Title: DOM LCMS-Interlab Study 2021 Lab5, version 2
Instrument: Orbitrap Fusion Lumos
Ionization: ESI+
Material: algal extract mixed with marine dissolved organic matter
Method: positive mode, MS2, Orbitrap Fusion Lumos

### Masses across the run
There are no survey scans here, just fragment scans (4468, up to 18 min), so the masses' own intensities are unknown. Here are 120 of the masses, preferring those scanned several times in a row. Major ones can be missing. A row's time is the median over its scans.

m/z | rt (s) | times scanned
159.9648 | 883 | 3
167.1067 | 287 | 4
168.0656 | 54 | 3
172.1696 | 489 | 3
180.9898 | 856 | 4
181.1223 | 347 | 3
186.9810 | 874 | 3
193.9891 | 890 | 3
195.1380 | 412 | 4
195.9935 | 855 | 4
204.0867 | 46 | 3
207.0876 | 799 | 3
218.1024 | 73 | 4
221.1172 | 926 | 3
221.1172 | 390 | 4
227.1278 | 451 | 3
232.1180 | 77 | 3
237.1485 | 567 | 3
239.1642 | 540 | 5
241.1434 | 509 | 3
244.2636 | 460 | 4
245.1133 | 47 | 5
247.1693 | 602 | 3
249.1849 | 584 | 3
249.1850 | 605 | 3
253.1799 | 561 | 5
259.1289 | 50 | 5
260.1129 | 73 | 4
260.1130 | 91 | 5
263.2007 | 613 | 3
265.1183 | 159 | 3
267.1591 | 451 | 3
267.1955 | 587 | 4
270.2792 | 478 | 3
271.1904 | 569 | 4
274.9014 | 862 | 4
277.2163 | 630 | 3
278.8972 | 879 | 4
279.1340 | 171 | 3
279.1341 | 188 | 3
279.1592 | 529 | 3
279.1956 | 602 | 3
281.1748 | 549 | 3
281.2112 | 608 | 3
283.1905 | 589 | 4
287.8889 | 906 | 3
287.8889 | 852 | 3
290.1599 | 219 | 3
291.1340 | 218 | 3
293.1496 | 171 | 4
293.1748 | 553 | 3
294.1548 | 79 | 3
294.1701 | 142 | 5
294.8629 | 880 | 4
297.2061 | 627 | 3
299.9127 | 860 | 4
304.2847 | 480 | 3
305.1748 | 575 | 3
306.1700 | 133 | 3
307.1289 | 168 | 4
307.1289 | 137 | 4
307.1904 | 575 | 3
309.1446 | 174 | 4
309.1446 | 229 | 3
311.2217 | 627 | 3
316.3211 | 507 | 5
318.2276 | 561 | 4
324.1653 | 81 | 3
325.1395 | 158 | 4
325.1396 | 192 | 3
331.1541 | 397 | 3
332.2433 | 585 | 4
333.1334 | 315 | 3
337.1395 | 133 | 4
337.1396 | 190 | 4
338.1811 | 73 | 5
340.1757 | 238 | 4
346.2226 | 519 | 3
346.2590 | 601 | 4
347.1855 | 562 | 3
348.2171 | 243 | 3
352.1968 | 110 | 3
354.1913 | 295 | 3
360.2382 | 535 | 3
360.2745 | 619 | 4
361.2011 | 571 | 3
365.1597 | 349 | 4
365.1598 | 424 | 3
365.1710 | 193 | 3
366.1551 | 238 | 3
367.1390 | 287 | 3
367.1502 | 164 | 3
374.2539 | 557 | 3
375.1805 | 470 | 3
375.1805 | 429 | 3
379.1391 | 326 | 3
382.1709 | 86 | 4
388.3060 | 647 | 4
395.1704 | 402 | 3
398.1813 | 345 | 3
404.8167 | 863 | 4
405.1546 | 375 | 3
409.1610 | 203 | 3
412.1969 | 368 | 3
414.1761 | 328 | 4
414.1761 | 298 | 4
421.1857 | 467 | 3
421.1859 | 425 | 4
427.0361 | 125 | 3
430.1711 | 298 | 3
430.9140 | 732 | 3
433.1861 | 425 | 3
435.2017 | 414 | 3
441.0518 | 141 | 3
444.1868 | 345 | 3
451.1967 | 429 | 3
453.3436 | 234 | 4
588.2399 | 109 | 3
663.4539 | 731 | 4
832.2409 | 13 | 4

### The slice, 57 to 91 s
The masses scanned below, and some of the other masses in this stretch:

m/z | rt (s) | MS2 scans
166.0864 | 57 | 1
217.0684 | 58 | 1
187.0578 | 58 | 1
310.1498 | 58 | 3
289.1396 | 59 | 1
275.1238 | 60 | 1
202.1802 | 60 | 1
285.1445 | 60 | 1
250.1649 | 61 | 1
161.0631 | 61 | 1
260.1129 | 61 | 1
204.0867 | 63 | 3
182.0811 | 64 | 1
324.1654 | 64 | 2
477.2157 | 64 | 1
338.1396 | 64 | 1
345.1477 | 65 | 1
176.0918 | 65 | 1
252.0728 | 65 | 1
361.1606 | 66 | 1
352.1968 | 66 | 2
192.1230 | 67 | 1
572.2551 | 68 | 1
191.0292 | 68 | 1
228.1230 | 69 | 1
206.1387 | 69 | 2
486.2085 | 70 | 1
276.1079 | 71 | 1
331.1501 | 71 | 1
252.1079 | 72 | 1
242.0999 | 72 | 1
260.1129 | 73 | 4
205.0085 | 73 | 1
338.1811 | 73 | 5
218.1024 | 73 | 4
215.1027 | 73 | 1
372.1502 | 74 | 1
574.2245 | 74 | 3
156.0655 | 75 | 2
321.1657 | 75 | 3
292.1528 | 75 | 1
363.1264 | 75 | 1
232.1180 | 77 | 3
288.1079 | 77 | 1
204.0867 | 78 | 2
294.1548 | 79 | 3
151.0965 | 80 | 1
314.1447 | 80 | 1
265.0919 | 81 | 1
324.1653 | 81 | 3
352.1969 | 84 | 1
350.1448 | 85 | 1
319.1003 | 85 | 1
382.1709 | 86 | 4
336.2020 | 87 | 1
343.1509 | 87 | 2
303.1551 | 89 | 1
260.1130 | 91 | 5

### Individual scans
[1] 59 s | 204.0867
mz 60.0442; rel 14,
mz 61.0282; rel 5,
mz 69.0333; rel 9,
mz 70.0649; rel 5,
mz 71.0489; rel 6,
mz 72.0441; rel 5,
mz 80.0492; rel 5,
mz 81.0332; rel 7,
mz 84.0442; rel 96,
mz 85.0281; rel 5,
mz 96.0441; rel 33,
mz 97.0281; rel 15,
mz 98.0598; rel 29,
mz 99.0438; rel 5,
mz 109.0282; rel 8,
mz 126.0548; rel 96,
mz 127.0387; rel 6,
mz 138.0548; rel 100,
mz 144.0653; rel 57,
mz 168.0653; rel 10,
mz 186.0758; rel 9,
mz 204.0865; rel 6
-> Ion formula C8H14NO5+; adduct and structure open. May be an in-source fragment.
Assigned peaks: 60.0442 = C2H6NO+ loss of C6H8O4; 61.0282 = C2H5O2+ loss of C6H9NO3; 69.0333 = C4H5O+ loss of C4H9NO4; 70.0649 = C4H8N+ loss of C4H6O5; 71.0489 = C4H7O+ loss of C4H7NO4; 72.0441 = C3H6NO+ loss of C5H8O4; 80.0492 = C5H6N+ loss of C3H8O5; 81.0332 = C5H5O+ loss of C3H9NO4; 84.0442 = C4H6NO+ loss of C4H8O4; 85.0281 = C4H5O2+ loss of C4H9NO3; 96.0441 = C5H6NO+ loss of C3H8O4; 97.0281 = C5H5O2+ loss of C3H9NO3; 98.0598 = C5H8NO+ loss of C3H6O4; 99.0438 = C5H7O2+ loss of C3H7NO3; 109.0282 = C6H5O2+; 126.0548 = C6H8NO2+ loss of C2H6O3; 127.0387 = C6H7O3+ loss of C2H7NO2; 138.0548 = C7H8NO2+; 144.0653 = C6H10NO3+ loss of C2H4O2; 168.0653 = C8H10NO3+ loss of 2 H2O; 186.0758 = C8H12NO4+ loss of H2O; 204.0865 = C8H14NO5+ precursor

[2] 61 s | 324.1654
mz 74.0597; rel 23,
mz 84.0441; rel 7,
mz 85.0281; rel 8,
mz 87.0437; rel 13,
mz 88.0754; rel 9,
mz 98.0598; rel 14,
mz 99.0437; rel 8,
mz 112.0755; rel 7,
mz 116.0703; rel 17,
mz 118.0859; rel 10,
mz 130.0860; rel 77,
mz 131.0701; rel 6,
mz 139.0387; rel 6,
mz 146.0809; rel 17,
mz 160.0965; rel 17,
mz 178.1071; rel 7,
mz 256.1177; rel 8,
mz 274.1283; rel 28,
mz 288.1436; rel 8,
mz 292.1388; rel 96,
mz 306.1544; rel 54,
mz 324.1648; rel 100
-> Ion formula C13H26NO8+; adduct and structure open. Likely class: Organooxygen compounds.
Assigned peaks: 74.0597 = C3H8NO+; 84.0441 = C4H6NO+; 85.0281 = C4H5O2+; 87.0437 = C4H7O2+; 88.0754 = C4H10NO+; 98.0598 = C5H8NO+; 99.0437 = C5H7O2+; 112.0755 = C6H10NO+; 116.0703 = C5H10NO2+; 118.0859 = C5H12NO2+; 130.0860 = C6H12NO2+ loss of C7H14O6; 131.0701 = C6H11O3+ loss of C7H15NO5; 139.0387 = C7H7O3+; 146.0809 = C6H12NO3+ loss of C7H14O5; 160.0965 = C7H14NO3+ loss of C6H12O5; 178.1071 = C7H16NO4+ loss of C6H10O4; 256.1177 = C12H18NO5+; 274.1283 = C12H20NO6+; 288.1436 = C13H22NO6+ loss of 2 H2O; 292.1388 = C12H22NO7+ loss of CH4O; 306.1544 = C13H24NO7+ loss of H2O; 324.1648 = C13H26NO8+ precursor

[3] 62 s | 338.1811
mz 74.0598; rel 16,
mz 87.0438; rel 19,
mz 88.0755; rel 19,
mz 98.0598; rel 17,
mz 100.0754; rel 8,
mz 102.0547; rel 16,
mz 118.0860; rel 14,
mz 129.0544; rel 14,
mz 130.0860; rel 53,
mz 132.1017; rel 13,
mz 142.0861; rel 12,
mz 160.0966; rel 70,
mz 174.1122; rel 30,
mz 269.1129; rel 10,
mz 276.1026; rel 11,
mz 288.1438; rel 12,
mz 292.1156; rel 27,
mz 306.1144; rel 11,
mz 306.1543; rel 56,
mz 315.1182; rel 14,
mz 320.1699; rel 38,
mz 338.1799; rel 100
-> Ion formula C14H28NO8+; adduct and structure open.
Assigned peaks: 74.0598 = C3H8NO+; 87.0438 = C4H7O2+; 88.0755 = C4H10NO+; 98.0598 = C5H8NO+; 100.0754 = C5H10NO+; 102.0547 = C4H8NO2+; 118.0860 = C5H12NO2+; 129.0544 = C6H9O3+; 130.0860 = C6H12NO2+; 132.1017 = C6H14NO2+; 142.0861 = C7H12NO2+ loss of C7H16O6; 160.0966 = C7H14NO3+ loss of C7H14O5; 174.1122 = C8H16NO3+ loss of C6H12O5; 288.1438 = C13H22NO6+; 306.1543 = C13H24NO7+ loss of CH4O; 320.1699 = C14H26NO7+ loss of H2O; 338.1799 = C14H28NO8+ precursor

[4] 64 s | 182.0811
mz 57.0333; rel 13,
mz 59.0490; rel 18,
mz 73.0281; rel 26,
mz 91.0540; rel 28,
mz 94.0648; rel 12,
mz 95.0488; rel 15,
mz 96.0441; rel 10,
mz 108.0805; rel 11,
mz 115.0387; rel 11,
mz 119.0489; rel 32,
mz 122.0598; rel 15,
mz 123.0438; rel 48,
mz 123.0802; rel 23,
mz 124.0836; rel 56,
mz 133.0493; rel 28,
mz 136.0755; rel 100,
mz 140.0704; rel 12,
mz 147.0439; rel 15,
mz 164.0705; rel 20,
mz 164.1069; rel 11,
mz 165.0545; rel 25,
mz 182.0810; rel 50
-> [M+H]+ of C9H11NO3; probably Tyrosine, NC(Cc1ccc(O)cc1)C(=O)O or a near isomer.
Assigned peaks: 57.0333 = C3H5O+ loss of C6H7NO2; 59.0490 = C3H7O+ loss of C6H5NO2; 73.0281 = C3H5O2+ loss of C6H7NO; 91.0540 = C7H7+ loss of C2H5NO3; 94.0648 = C6H8N+ loss of C3H4O3; 95.0488 = C6H7O+ loss of C3H5NO2; 96.0441 = C5H6NO+ loss of C4H6O2; 108.0805 = C7H10N+ loss of C2H2O3; 115.0387 = C5H7O3+ loss of C4H5N; 119.0489 = C8H7O+ loss of CH5NO2; 122.0598 = C7H8NO+ loss of C2H4O2; 123.0438 = C7H7O2+ loss of C2H5NO; 123.0802 = C8H11O+ loss of CHNO2; 136.0755 = C8H10NO+ loss of CH2O2; 140.0704 = C7H10NO2+ loss of C2H2O; 147.0439 = C9H7O2+ loss of H2O + NH3; 164.0705 = C9H10NO2+ loss of H2O; 165.0545 = C9H9O3+ loss of NH3; 182.0810 = C9H12NO3+ precursor
Ranked candidates for C9H11NO3 [M+H]+: Tyrosine, NC(Cc1ccc(O)cc1)C(=O)O (0.48); 2-amino-3-(6-oxocyclohexa-1,3-dien-1-yl)propanoic acid, NC(CC1=CC=CCC1=O)C(=O)O (0.04); something else (0.48)

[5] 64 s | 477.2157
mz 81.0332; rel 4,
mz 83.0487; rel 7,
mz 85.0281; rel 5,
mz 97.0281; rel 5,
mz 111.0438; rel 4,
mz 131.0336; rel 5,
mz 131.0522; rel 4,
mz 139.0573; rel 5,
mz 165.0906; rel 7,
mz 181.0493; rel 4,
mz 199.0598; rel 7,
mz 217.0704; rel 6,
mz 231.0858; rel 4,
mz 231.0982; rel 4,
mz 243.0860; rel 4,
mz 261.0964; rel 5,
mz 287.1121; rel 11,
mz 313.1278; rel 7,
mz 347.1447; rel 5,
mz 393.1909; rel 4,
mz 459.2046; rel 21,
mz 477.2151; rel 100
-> Precursor loses H2O to 459.2046. By mass alone: 165.0906 C10H13O2+, 131.0336 C5H7O4+, 111.0438 C6H7O2+, 97.0281 C5H5O2+, 85.0281 C4H5O2+, 83.0487 C5H7O+, 81.0332 C5H5O+. Candidate ion formulas, none certain: C22H37O9S+ 0.19. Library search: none.

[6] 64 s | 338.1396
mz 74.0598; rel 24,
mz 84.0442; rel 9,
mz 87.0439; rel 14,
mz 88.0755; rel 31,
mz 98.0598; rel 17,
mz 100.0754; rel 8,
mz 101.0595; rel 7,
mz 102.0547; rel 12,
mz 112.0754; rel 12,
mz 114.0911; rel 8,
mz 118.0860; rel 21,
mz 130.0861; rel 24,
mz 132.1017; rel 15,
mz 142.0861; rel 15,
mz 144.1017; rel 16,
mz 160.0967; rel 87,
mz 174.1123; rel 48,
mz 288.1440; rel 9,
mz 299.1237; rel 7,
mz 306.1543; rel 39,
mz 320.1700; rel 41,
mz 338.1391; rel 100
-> By mass alone: 174.1123 C8H16NO3+, 160.0967 C7H14NO3+, 144.1017 C7H14NO2+, 142.0861 C7H12NO2+, 132.1017 C6H14NO2+, 130.0861 C6H12NO2+, 118.0860 C5H12NO2+, 114.0911 C6H12NO+, 112.0754 C6H10NO+, 102.0547 C4H8NO2+, 101.0595 C5H9O2+, 100.0754 C5H10NO+, 98.0598 C5H8NO+, 88.0755 C4H10NO+, 87.0439 C4H7O2+, 84.0442 C4H6NO+, 74.0598 C3H8NO+. No formula scored well. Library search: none.

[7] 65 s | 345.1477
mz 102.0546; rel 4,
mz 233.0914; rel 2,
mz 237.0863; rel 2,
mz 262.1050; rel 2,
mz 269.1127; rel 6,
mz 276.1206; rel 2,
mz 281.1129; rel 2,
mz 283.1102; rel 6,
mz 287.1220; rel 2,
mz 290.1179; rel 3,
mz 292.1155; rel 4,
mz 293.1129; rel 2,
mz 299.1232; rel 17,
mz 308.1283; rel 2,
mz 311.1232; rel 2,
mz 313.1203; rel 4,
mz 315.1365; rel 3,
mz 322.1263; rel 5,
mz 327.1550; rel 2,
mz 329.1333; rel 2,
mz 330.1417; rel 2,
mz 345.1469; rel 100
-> Precursor loses CH2O to 315.1365, CH4O to 313.1203. By mass alone: 102.0546 C4H8NO2+. No formula scored well. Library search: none.

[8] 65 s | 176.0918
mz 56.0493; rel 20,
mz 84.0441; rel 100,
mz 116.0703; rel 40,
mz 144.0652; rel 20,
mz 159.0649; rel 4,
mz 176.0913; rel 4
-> Tentatively dimethyl 2-aminopentanedioate, COC(=O)CCC(N)C(=O)OC (C7H13NO4, [M+H]+).
Assigned peaks: 56.0493 = C3H6N+ loss of C4H8O4; 84.0441 = C4H6NO+ loss of C3H8O3; 116.0703 = C5H10NO2+ loss of C2H4O2; 144.0652 = C6H10NO3+ loss of CH4O; 159.0649 = C7H11O4+ loss of NH3; 176.0913 = C7H14NO4+ precursor
Ranked candidates for C7H13NO4 [M+H]+: dimethyl 2-aminopentanedioate, COC(=O)CCC(N)C(=O)OC (0.70); something else (0.30)

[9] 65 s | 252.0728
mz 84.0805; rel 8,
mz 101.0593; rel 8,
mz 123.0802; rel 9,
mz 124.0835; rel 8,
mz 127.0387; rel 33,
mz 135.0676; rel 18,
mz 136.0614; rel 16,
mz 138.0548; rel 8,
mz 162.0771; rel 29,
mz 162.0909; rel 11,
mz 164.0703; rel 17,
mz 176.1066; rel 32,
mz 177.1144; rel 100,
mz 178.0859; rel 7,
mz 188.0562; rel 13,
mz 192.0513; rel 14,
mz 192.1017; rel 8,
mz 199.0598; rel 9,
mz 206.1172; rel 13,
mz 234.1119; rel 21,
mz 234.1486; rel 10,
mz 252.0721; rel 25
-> Ion formula C9H10N5O4+; adduct and structure open. A better scan would help confirm this.

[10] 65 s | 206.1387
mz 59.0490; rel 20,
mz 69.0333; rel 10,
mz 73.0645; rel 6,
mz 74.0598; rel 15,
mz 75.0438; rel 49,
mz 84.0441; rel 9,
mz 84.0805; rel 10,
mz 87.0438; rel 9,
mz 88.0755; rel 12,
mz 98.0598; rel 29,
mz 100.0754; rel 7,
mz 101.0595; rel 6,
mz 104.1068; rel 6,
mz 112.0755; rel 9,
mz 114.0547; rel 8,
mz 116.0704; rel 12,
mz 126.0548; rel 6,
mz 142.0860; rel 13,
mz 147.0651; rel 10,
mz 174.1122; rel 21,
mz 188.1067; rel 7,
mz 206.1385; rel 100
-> Ion formula C9H20NO4+; adduct and structure open.
Assigned peaks: 59.0490 = C3H7O+ loss of C6H13NO3; 69.0333 = C4H5O+; 73.0645 = C4H9O+ loss of C5H11NO3; 74.0598 = C3H8NO+ loss of C6H12O3; 75.0438 = C3H7O2+ loss of C6H13NO2; 84.0441 = C4H6NO+; 84.0805 = C5H10N+ loss of C4H10O4; 87.0438 = C4H7O2+ loss of C5H13NO2; 88.0755 = C4H10NO+ loss of C5H10O3; 98.0598 = C5H8NO+; 100.0754 = C5H10NO+ loss of C4H10O3; 101.0595 = C5H9O2+ loss of C4H11NO2; 104.1068 = C5H14NO+ loss of C4H6O3; 112.0755 = C6H10NO+; 116.0704 = C5H10NO2+ loss of C4H10O2; 126.0548 = C6H8NO2+; 142.0860 = C7H12NO2+; 147.0651 = C6H11O4+ loss of C3H9N; 174.1122 = C8H16NO3+ loss of CH4O; 206.1385 = C9H20NO4+ precursor

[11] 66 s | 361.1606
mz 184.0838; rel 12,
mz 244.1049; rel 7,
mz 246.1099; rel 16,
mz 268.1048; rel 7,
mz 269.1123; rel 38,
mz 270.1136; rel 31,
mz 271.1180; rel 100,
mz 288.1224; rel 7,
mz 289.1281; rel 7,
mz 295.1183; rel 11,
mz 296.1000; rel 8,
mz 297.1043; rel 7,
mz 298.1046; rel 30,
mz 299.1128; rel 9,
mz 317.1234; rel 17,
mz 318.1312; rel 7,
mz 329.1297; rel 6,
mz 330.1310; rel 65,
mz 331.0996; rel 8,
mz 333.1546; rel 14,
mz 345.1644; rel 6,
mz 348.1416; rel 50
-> C15H25N2O8+; most likely C15H24N2O8 as [M+H]+. No structure assigned. A better scan would help confirm this.
Assigned peaks: 184.0838 = C8H12N2O3+•; 269.1123 = C12H17N2O5+ loss of C3H8O3; 271.1180 = C13H19O6+ loss of C2H6N2O2; 289.1281 = C13H21O7+ loss of C2H4N2O; 298.1046 = C14H18O7+•; 299.1128 = C14H19O7+ loss of CH6N2O

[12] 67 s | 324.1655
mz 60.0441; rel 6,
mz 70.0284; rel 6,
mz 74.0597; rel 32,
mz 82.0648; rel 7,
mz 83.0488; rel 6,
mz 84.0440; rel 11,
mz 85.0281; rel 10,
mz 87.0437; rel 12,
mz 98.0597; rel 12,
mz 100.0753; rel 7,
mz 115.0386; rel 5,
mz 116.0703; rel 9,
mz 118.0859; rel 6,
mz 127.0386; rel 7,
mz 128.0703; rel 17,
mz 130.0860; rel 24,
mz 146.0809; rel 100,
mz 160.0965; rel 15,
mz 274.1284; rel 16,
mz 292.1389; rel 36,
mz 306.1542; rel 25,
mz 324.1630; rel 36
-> Ion formula C13H26NO8+; adduct and structure open.
Assigned peaks: 60.0441 = C2H6NO+; 70.0284 = C3H4NO+; 74.0597 = C3H8NO+; 82.0648 = C5H8N+; 83.0488 = C5H7O+; 84.0440 = C4H6NO+; 85.0281 = C4H5O2+; 87.0437 = C4H7O2+; 98.0597 = C5H8NO+; 100.0753 = C5H10NO+; 115.0386 = C5H7O3+; 116.0703 = C5H10NO2+; 118.0859 = C5H12NO2+; 127.0386 = C6H7O3+; 128.0703 = C6H10NO2+ loss of C7H16O6; 130.0860 = C6H12NO2+ loss of C7H14O6; 146.0809 = C6H12NO3+ loss of C7H14O5; 160.0965 = C7H14NO3+ loss of C6H12O5; 274.1284 = C12H20NO6+; 292.1389 = C12H22NO7+ loss of CH4O; 306.1542 = C13H24NO7+ loss of H2O; 324.1630 = C13H26NO8+ precursor

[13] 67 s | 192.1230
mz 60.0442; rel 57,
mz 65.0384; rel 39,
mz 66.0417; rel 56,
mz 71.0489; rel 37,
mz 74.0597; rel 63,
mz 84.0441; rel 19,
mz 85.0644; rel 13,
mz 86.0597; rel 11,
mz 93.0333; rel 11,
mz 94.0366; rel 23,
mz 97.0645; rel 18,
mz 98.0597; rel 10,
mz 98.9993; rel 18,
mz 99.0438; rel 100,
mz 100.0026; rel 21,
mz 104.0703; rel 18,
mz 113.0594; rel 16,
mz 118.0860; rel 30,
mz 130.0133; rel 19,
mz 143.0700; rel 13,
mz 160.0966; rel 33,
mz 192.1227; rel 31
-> C8H18NO4+; most likely C8H17NO4 as [M+H]+. No structure assigned.
Assigned peaks: 60.0442 = C2H6NO+ loss of C6H12O3; 65.0384 = C5H5+; 71.0489 = C4H7O+ loss of C4H11NO3; 74.0597 = C3H8NO+ loss of C5H10O3; 84.0441 = C4H6NO+; 85.0644 = C5H9O+ loss of C3H9NO3; 86.0597 = C4H8NO+ loss of C4H10O3; 93.0333 = C6H5O+; 97.0645 = C6H9O+; 98.0597 = C5H8NO+; 99.0438 = C5H7O2+; 104.0703 = C4H10NO2+ loss of C4H8O2; 113.0594 = C6H9O2+; 118.0860 = C5H12NO2+ loss of C3H6O2; 143.0700 = C7H11O3+; 160.0966 = C7H14NO3+ loss of CH4O; 192.1227 = C8H18NO4+ precursor

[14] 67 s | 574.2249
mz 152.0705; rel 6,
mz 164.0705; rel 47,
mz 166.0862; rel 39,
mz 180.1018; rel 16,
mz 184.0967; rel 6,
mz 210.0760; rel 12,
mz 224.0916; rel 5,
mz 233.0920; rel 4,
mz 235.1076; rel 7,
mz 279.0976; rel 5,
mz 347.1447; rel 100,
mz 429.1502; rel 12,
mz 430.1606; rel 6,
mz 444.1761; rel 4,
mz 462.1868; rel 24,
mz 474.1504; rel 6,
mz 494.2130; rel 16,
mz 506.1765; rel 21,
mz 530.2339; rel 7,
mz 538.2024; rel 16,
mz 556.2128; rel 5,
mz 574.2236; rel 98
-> Precursor loses 2 H2O to 538.2024. By mass alone: 166.0862 C9H12NO2+, 152.0705 C8H10NO2+. Candidate ion formulas, none certain: C24H36N3O13+ 0.24. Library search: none.

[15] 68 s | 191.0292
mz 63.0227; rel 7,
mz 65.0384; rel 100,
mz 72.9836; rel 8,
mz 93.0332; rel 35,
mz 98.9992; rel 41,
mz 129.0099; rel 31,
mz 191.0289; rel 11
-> By mass alone: 93.0332 C6H5O+. Candidate ion formulas, none certain: C7H12O2PS+ 0.26; C8H12ClOS+ 0.09. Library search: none.

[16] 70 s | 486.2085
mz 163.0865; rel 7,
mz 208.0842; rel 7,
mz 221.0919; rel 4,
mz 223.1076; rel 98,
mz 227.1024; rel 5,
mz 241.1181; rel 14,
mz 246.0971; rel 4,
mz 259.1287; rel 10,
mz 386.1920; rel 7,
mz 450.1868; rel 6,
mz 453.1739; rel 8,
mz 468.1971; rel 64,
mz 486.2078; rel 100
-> Ion formula probably C21H32N3O10+.
Assigned peaks: 163.0865 = C9H11N2O+; 221.0919 = C11H13N2O3+; 223.1076 = C11H15N2O3+; 227.1024 = C10H15N2O4+; 241.1181 = C11H17N2O4+; 246.0971 = C10H16NO6+; 259.1287 = C11H19N2O5+; 386.1920 = C17H28N3O7+ loss of C4H4O3; 450.1868 = C21H28N3O8+ loss of 2 H2O; 468.1971 = C21H30N3O9+ loss of H2O; 486.2078 = C21H32N3O10+ precursor

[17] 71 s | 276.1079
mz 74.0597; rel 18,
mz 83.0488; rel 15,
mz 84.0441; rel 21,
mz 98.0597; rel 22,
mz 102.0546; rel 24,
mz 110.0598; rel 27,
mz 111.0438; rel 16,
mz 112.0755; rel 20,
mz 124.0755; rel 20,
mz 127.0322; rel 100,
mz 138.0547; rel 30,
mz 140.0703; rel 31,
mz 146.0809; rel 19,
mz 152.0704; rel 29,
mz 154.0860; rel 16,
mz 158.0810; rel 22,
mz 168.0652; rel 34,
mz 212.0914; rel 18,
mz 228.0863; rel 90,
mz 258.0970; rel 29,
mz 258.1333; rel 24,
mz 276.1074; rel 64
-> Ion formula C11H18NO7+; adduct and structure open.
Assigned peaks: 74.0597 = C3H8NO+; 83.0488 = C5H7O+ loss of C6H11NO6; 84.0441 = C4H6NO+ loss of C7H12O6; 98.0597 = C5H8NO+ loss of C6H10O6; 102.0546 = C4H8NO2+ loss of C7H10O5; 110.0598 = C6H8NO+ loss of C5H10O6; 111.0438 = C6H7O2+ loss of C5H11NO5; 112.0755 = C6H10NO+ loss of C5H8O6; 124.0755 = C7H10NO+ loss of C4H8O6; 138.0547 = C7H8NO2+ loss of C4H10O5; 140.0703 = C7H10NO2+ loss of C4H8O5; 146.0809 = C6H12NO3+ loss of C5H6O4; 152.0704 = C8H10NO2+ loss of C3H8O5; 154.0860 = C8H12NO2+ loss of C3H6O5; 158.0810 = C7H12NO3+ loss of C4H6O4; 168.0652 = C8H10NO3+ loss of C3H8O4; 212.0914 = C10H14NO4+ loss of CH2O2 + H2O; 228.0863 = C10H14NO5+ loss of CH4O2; 258.0970 = C11H16NO6+ loss of H2O; 276.1074 = C11H18NO7+ precursor

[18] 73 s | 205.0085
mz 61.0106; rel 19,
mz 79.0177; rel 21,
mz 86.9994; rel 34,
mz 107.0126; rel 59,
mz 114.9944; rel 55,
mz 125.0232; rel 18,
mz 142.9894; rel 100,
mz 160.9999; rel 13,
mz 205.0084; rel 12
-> Likely calcium adduct ion: CaC5H11NO3S+.

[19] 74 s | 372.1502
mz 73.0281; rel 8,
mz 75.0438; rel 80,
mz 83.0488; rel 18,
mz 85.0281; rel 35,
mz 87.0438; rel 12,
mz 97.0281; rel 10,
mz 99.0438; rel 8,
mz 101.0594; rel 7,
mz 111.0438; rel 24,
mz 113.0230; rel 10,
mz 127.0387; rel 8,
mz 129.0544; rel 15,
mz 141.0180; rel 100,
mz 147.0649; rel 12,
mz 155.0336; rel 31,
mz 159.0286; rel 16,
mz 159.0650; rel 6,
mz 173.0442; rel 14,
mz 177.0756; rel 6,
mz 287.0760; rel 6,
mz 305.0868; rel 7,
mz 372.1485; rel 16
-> [M+NH4]+ of C13H22O11; a weak lead is COC1OC(C(=O)O)C(OC2OC(C)C(O)C(O)C2O)C(O)C1O or something close to it.
Assigned peaks: 73.0281 = C3H5O2+; 75.0438 = C3H7O2+; 83.0488 = C5H7O+; 85.0281 = C4H5O2+; 87.0438 = C4H7O2+; 97.0281 = C5H5O2+; 99.0438 = C5H7O2+; 101.0594 = C5H9O2+; 111.0438 = C6H7O2+; 113.0230 = C5H5O3+; 127.0387 = C6H7O3+; 129.0544 = C6H9O3+; 141.0180 = C6H5O4+; 147.0649 = C6H11O4+; 155.0336 = C7H7O4+; 159.0286 = C6H7O5+; 159.0650 = C7H11O4+; 173.0442 = C7H9O5+; 177.0756 = C7H13O5+ loss of C6H13NO6; 287.0760 = C12H15O8+; 305.0868 = C12H17O9+; 372.1485 = C13H26NO11+ precursor

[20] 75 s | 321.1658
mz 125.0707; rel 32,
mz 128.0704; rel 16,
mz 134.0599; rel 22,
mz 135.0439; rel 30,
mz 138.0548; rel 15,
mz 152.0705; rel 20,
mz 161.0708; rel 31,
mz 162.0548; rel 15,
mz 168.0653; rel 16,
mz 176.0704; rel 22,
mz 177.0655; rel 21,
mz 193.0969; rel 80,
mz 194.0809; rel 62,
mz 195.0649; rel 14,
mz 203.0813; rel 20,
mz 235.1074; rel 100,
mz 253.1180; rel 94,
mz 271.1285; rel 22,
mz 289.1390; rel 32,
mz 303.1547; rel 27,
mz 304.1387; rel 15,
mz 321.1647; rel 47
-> C13H25N2O7+; most likely C13H24N2O7 as [M+H]+. No structure assigned.
Assigned peaks: 125.0707 = C6H9N2O+ loss of C7H16O6; 128.0704 = C6H10NO2+ loss of C7H15NO5; 134.0599 = C8H8NO+; 135.0439 = C8H7O2+; 138.0548 = C7H8NO2+; 152.0705 = C8H10NO2+; 161.0708 = C9H9N2O+; 162.0548 = C9H8NO2+; 168.0653 = C8H10NO3+; 176.0704 = C10H10NO2+; 193.0969 = C10H13N2O2+; 194.0809 = C10H12NO3+; 195.0649 = C10H11O4+; 203.0813 = C11H11N2O2+; 235.1074 = C12H15N2O3+; 253.1180 = C12H17N2O4+; 271.1285 = C12H19N2O5+; 289.1390 = C12H21N2O6+ loss of CH4O; 303.1547 = C13H23N2O6+ loss of H2O; 304.1387 = C13H22NO7+ loss of NH3; 321.1647 = C13H25N2O7+ precursor

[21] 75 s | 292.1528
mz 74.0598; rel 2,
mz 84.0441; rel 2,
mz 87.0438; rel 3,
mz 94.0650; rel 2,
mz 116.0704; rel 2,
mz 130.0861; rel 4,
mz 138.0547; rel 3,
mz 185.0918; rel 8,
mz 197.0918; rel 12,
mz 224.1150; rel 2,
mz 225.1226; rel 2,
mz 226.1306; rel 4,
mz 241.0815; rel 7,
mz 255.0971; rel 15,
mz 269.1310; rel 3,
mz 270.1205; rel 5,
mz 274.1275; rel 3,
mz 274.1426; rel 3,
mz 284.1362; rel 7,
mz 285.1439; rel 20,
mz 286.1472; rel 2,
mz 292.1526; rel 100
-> Precursor loses H2O to 274.1426. By mass alone: 138.0547 C7H8NO2+, 130.0861 C6H12NO2+, 116.0704 C5H10NO2+, 94.0650 C6H8N+, 87.0438 C4H7O2+, 84.0441 C4H6NO+, 74.0598 C3H8NO+. No formula scored well. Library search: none.

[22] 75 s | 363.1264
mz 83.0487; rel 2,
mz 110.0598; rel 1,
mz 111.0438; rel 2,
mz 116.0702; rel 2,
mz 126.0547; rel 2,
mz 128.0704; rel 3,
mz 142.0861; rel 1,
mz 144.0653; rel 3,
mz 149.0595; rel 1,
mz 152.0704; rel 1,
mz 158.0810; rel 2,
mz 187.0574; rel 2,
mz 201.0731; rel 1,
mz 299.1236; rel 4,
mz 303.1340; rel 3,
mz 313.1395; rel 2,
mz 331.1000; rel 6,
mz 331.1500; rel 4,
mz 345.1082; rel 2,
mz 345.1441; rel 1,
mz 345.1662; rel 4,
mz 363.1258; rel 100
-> Precursor loses CH4O to 331.1000, C6H10O5 to 201.0731. By mass alone: 158.0810 C7H12NO3+, 152.0704 C8H10NO2+, 144.0653 C6H10NO3+, 142.0861 C7H12NO2+, 128.0704 C6H10NO2+, 126.0547 C6H8NO2+, 116.0702 C5H10NO2+, 111.0438 C6H7O2+, 110.0598 C6H8NO+, 83.0487 C5H7O+. No formula scored well. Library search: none.

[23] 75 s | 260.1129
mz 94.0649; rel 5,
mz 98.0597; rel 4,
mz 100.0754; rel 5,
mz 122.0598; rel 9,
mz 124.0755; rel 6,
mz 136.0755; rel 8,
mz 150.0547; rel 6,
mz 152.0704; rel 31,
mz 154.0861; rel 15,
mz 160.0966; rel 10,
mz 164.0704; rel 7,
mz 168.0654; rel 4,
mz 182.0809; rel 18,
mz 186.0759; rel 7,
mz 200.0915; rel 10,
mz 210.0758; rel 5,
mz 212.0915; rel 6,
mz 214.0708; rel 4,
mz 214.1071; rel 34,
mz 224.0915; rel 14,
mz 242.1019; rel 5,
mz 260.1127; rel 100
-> C11H18NO6+; most likely C11H17NO6 as [M+H]+. No structure assigned. Likely class: Carboxylic acids and derivatives.
Assigned peaks: 94.0649 = C6H8N+ loss of C5H10O6; 98.0597 = C5H8NO+ loss of C6H10O5; 100.0754 = C5H10NO+ loss of C6H8O5; 122.0598 = C7H8NO+ loss of C4H10O5; 124.0755 = C7H10NO+ loss of C4H8O5; 136.0755 = C8H10NO+ loss of C3H8O5; 150.0547 = C8H8NO2+; 152.0704 = C8H10NO2+ loss of C3H8O4; 154.0861 = C8H12NO2+ loss of C3H6O4; 160.0966 = C7H14NO3+ loss of C4H4O3; 164.0704 = C9H10NO2+; 168.0654 = C8H10NO3+ loss of C3H8O3; 182.0809 = C9H12NO3+ loss of C2H6O3; 186.0759 = C8H12NO4+ loss of C3H6O2; 200.0915 = C9H14NO4+ loss of C2H4O2; 210.0758 = C10H12NO4+; 212.0915 = C10H14NO4+ loss of CH4O2; 214.0708 = C9H12NO5+ loss of C2H6O; 214.1071 = C10H16NO4+ loss of CH2O2; 224.0915 = C11H14NO4+ loss of 2 H2O; 242.1019 = C11H16NO5+ loss of H2O; 260.1127 = C11H18NO6+ precursor

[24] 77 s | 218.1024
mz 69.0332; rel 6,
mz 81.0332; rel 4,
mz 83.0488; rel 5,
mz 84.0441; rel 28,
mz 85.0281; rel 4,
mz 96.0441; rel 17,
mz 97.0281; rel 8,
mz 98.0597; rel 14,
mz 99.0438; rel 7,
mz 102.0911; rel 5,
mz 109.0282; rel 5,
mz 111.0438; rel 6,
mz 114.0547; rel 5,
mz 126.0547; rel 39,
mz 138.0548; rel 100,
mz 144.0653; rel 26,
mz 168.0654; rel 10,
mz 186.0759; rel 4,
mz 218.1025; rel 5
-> Ion formula C9H16NO5+; adduct and structure open. May be an in-source fragment.
Assigned peaks: 69.0332 = C4H5O+ loss of C5H11NO4; 81.0332 = C5H5O+ loss of C4H11NO4; 83.0488 = C5H7O+ loss of C4H9NO4; 84.0441 = C4H6NO+ loss of C5H10O4; 85.0281 = C4H5O2+ loss of C5H11NO3; 96.0441 = C5H6NO+ loss of C4H10O4; 97.0281 = C5H5O2+ loss of C4H11NO3; 98.0597 = C5H8NO+ loss of C4H8O4; 99.0438 = C5H7O2+ loss of C4H9NO3; 102.0911 = C5H12NO+ loss of C4H4O4; 109.0282 = C6H5O2+; 111.0438 = C6H7O2+ loss of C3H9NO3; 114.0547 = C5H8NO2+ loss of C4H8O3; 126.0547 = C6H8NO2+ loss of C3H8O3; 138.0548 = C7H8NO2+; 144.0653 = C6H10NO3+ loss of C3H6O2; 168.0654 = C8H10NO3+; 186.0759 = C8H12NO4+ loss of CH4O; 218.1025 = C9H16NO5+ precursor

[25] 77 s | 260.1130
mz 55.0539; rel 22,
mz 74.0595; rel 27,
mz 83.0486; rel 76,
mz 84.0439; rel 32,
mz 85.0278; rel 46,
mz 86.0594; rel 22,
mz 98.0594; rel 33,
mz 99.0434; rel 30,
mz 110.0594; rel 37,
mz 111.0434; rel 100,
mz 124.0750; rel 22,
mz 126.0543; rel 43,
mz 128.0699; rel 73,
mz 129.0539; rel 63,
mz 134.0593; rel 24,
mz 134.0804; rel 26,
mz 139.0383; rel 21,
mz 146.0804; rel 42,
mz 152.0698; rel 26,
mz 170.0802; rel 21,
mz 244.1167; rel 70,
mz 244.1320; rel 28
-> Ion formula C11H18NO6+; adduct and structure open.
Assigned peaks: 55.0539 = C4H7+; 74.0595 = C3H8NO+ loss of C8H10O5; 83.0486 = C5H7O+ loss of C6H11NO5; 84.0439 = C4H6NO+ loss of C7H12O5; 85.0278 = C4H5O2+ loss of C7H13NO4; 86.0594 = C4H8NO+ loss of C7H10O5; 98.0594 = C5H8NO+ loss of C6H10O5; 99.0434 = C5H7O2+ loss of C6H11NO4; 110.0594 = C6H8NO+ loss of C5H10O5; 111.0434 = C6H7O2+ loss of C5H11NO4; 124.0750 = C7H10NO+ loss of C4H8O5; 126.0543 = C6H8NO2+ loss of C5H10O4; 128.0699 = C6H10NO2+ loss of C5H8O4; 129.0539 = C6H9O3+ loss of C5H9NO3; 134.0593 = C8H8NO+; 134.0804 = C5H12NO3+ loss of C6H6O3; 139.0383 = C7H7O3+ loss of C4H11NO3; 146.0804 = C6H12NO3+ loss of C5H6O3; 152.0698 = C8H10NO2+ loss of C3H8O4; 170.0802 = C8H12NO3+ loss of C3H6O3

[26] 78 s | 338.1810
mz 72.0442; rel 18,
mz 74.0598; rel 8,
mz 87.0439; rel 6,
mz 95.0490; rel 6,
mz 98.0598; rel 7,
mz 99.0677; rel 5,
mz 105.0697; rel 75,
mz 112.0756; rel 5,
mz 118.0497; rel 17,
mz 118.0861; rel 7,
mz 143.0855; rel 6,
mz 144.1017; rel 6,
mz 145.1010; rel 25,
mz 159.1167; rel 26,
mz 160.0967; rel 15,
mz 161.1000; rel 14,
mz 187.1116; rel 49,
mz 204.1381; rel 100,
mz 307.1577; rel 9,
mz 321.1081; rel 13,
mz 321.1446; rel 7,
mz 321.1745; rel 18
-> C14H28NO8+; most likely C14H27NO8 as [M+H]+. No structure assigned. A better scan would help confirm this.
Assigned peaks: 72.0442 = C3H6NO+; 74.0598 = C3H8NO+; 87.0439 = C4H7O2+; 95.0490 = C6H7O+; 98.0598 = C5H8NO+; 105.0697 = C8H9+; 112.0756 = C6H10NO+; 118.0497 = C4H8NO3+; 118.0861 = C5H12NO2+; 143.0855 = C11H11+; 144.1017 = C7H14NO2+ loss of C7H14O6; 145.1010 = C11H13+; 159.1167 = C12H15+; 160.0967 = C7H14NO3+ loss of C7H14O5; 187.1116 = C13H15O+; 204.1381 = C13H18NO+

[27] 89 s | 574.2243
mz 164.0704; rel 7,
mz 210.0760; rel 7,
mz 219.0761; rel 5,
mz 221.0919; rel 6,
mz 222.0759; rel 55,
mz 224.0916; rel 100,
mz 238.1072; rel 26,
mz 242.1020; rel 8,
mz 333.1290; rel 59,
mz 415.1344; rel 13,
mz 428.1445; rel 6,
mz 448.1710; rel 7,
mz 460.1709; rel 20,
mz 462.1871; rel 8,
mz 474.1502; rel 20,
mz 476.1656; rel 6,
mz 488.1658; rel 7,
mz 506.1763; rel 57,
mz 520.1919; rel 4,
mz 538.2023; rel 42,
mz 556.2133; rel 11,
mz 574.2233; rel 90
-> Precursor loses H2O to 556.2133, 2 H2O to 538.2023. Candidate ion formulas, none certain: C24H36N3O13+ 0.44. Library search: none.

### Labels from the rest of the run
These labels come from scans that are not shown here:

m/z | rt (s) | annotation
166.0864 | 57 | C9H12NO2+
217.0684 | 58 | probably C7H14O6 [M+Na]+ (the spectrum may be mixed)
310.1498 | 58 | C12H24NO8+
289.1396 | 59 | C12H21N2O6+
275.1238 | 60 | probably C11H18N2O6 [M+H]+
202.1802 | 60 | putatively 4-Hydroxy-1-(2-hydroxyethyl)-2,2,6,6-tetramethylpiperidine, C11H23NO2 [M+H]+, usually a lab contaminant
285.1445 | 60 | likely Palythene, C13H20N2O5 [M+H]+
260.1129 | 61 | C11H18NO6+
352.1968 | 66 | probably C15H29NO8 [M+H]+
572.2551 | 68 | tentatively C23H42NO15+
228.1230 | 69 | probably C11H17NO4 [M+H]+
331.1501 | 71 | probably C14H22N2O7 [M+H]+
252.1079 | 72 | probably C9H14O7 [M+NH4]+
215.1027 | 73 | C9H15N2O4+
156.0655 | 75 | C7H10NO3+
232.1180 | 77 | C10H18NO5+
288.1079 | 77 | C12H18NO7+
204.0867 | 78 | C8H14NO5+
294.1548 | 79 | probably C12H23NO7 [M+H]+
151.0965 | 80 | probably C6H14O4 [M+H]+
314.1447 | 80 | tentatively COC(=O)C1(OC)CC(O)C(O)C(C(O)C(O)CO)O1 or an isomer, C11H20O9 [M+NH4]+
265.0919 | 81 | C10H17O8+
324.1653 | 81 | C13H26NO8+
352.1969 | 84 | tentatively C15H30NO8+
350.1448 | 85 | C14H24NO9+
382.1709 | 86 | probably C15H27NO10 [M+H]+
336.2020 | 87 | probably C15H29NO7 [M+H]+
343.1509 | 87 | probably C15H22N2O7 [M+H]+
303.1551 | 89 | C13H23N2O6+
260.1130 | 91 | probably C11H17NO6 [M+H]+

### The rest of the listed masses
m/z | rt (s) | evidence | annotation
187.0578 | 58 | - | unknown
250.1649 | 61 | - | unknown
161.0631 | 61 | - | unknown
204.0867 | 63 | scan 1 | C8H14NO5+
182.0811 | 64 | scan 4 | likely Tyrosine or an isomer, C9H11NO3 [M+H]+
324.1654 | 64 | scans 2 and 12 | C13H26NO8+
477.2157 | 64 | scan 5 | unknown
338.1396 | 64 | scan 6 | unknown
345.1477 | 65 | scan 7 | unknown
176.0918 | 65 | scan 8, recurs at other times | tentatively dimethyl 2-aminopentanedioate, C7H13NO4 [M+H]+ (perhaps background, or a peak's tail)
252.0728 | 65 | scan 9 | probably C9H10N5O4+
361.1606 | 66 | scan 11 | probably C15H24N2O8 [M+H]+
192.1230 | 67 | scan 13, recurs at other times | probably C8H17NO4 [M+H]+ (perhaps background, or a peak's tail)
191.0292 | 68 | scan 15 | unknown
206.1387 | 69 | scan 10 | C9H20NO4+
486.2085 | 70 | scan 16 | tentatively C21H32N3O10+
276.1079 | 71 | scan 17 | C11H18NO7+
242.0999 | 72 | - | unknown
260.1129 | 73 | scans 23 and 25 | probably C11H17NO6 [M+H]+
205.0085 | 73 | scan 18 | probably a calcium adduct ion
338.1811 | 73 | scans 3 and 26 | probably C14H27NO8 [M+H]+
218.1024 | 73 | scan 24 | C9H16NO5+
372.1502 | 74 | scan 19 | tentatively COC1OC(C(=O)O)C(OC2OC(C)C(O)C(O)C2O)C(O)C1O or an isomer, C13H22O11 [M+NH4]+
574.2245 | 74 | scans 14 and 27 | unknown
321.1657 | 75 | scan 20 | probably C13H24N2O7 [M+H]+
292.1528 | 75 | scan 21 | unknown
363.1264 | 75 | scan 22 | unknown
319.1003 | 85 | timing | probably [M+Na]+ of the molecule that gives 314.1447 (tentatively COC(=O)C1(OC)CC(O)C(O)C(C(O)C(O)CO)O1 or an isomer)

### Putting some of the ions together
- At 80 s, 2 masses probably come from one molecule, tentatively COC(=O)C1(OC)CC(O)C(O)C(C(O)C(O)CO)O1 or an isomer (C11H20O9): 314.1447 [M+NH4]+ and 319.1003 [M+Na]+.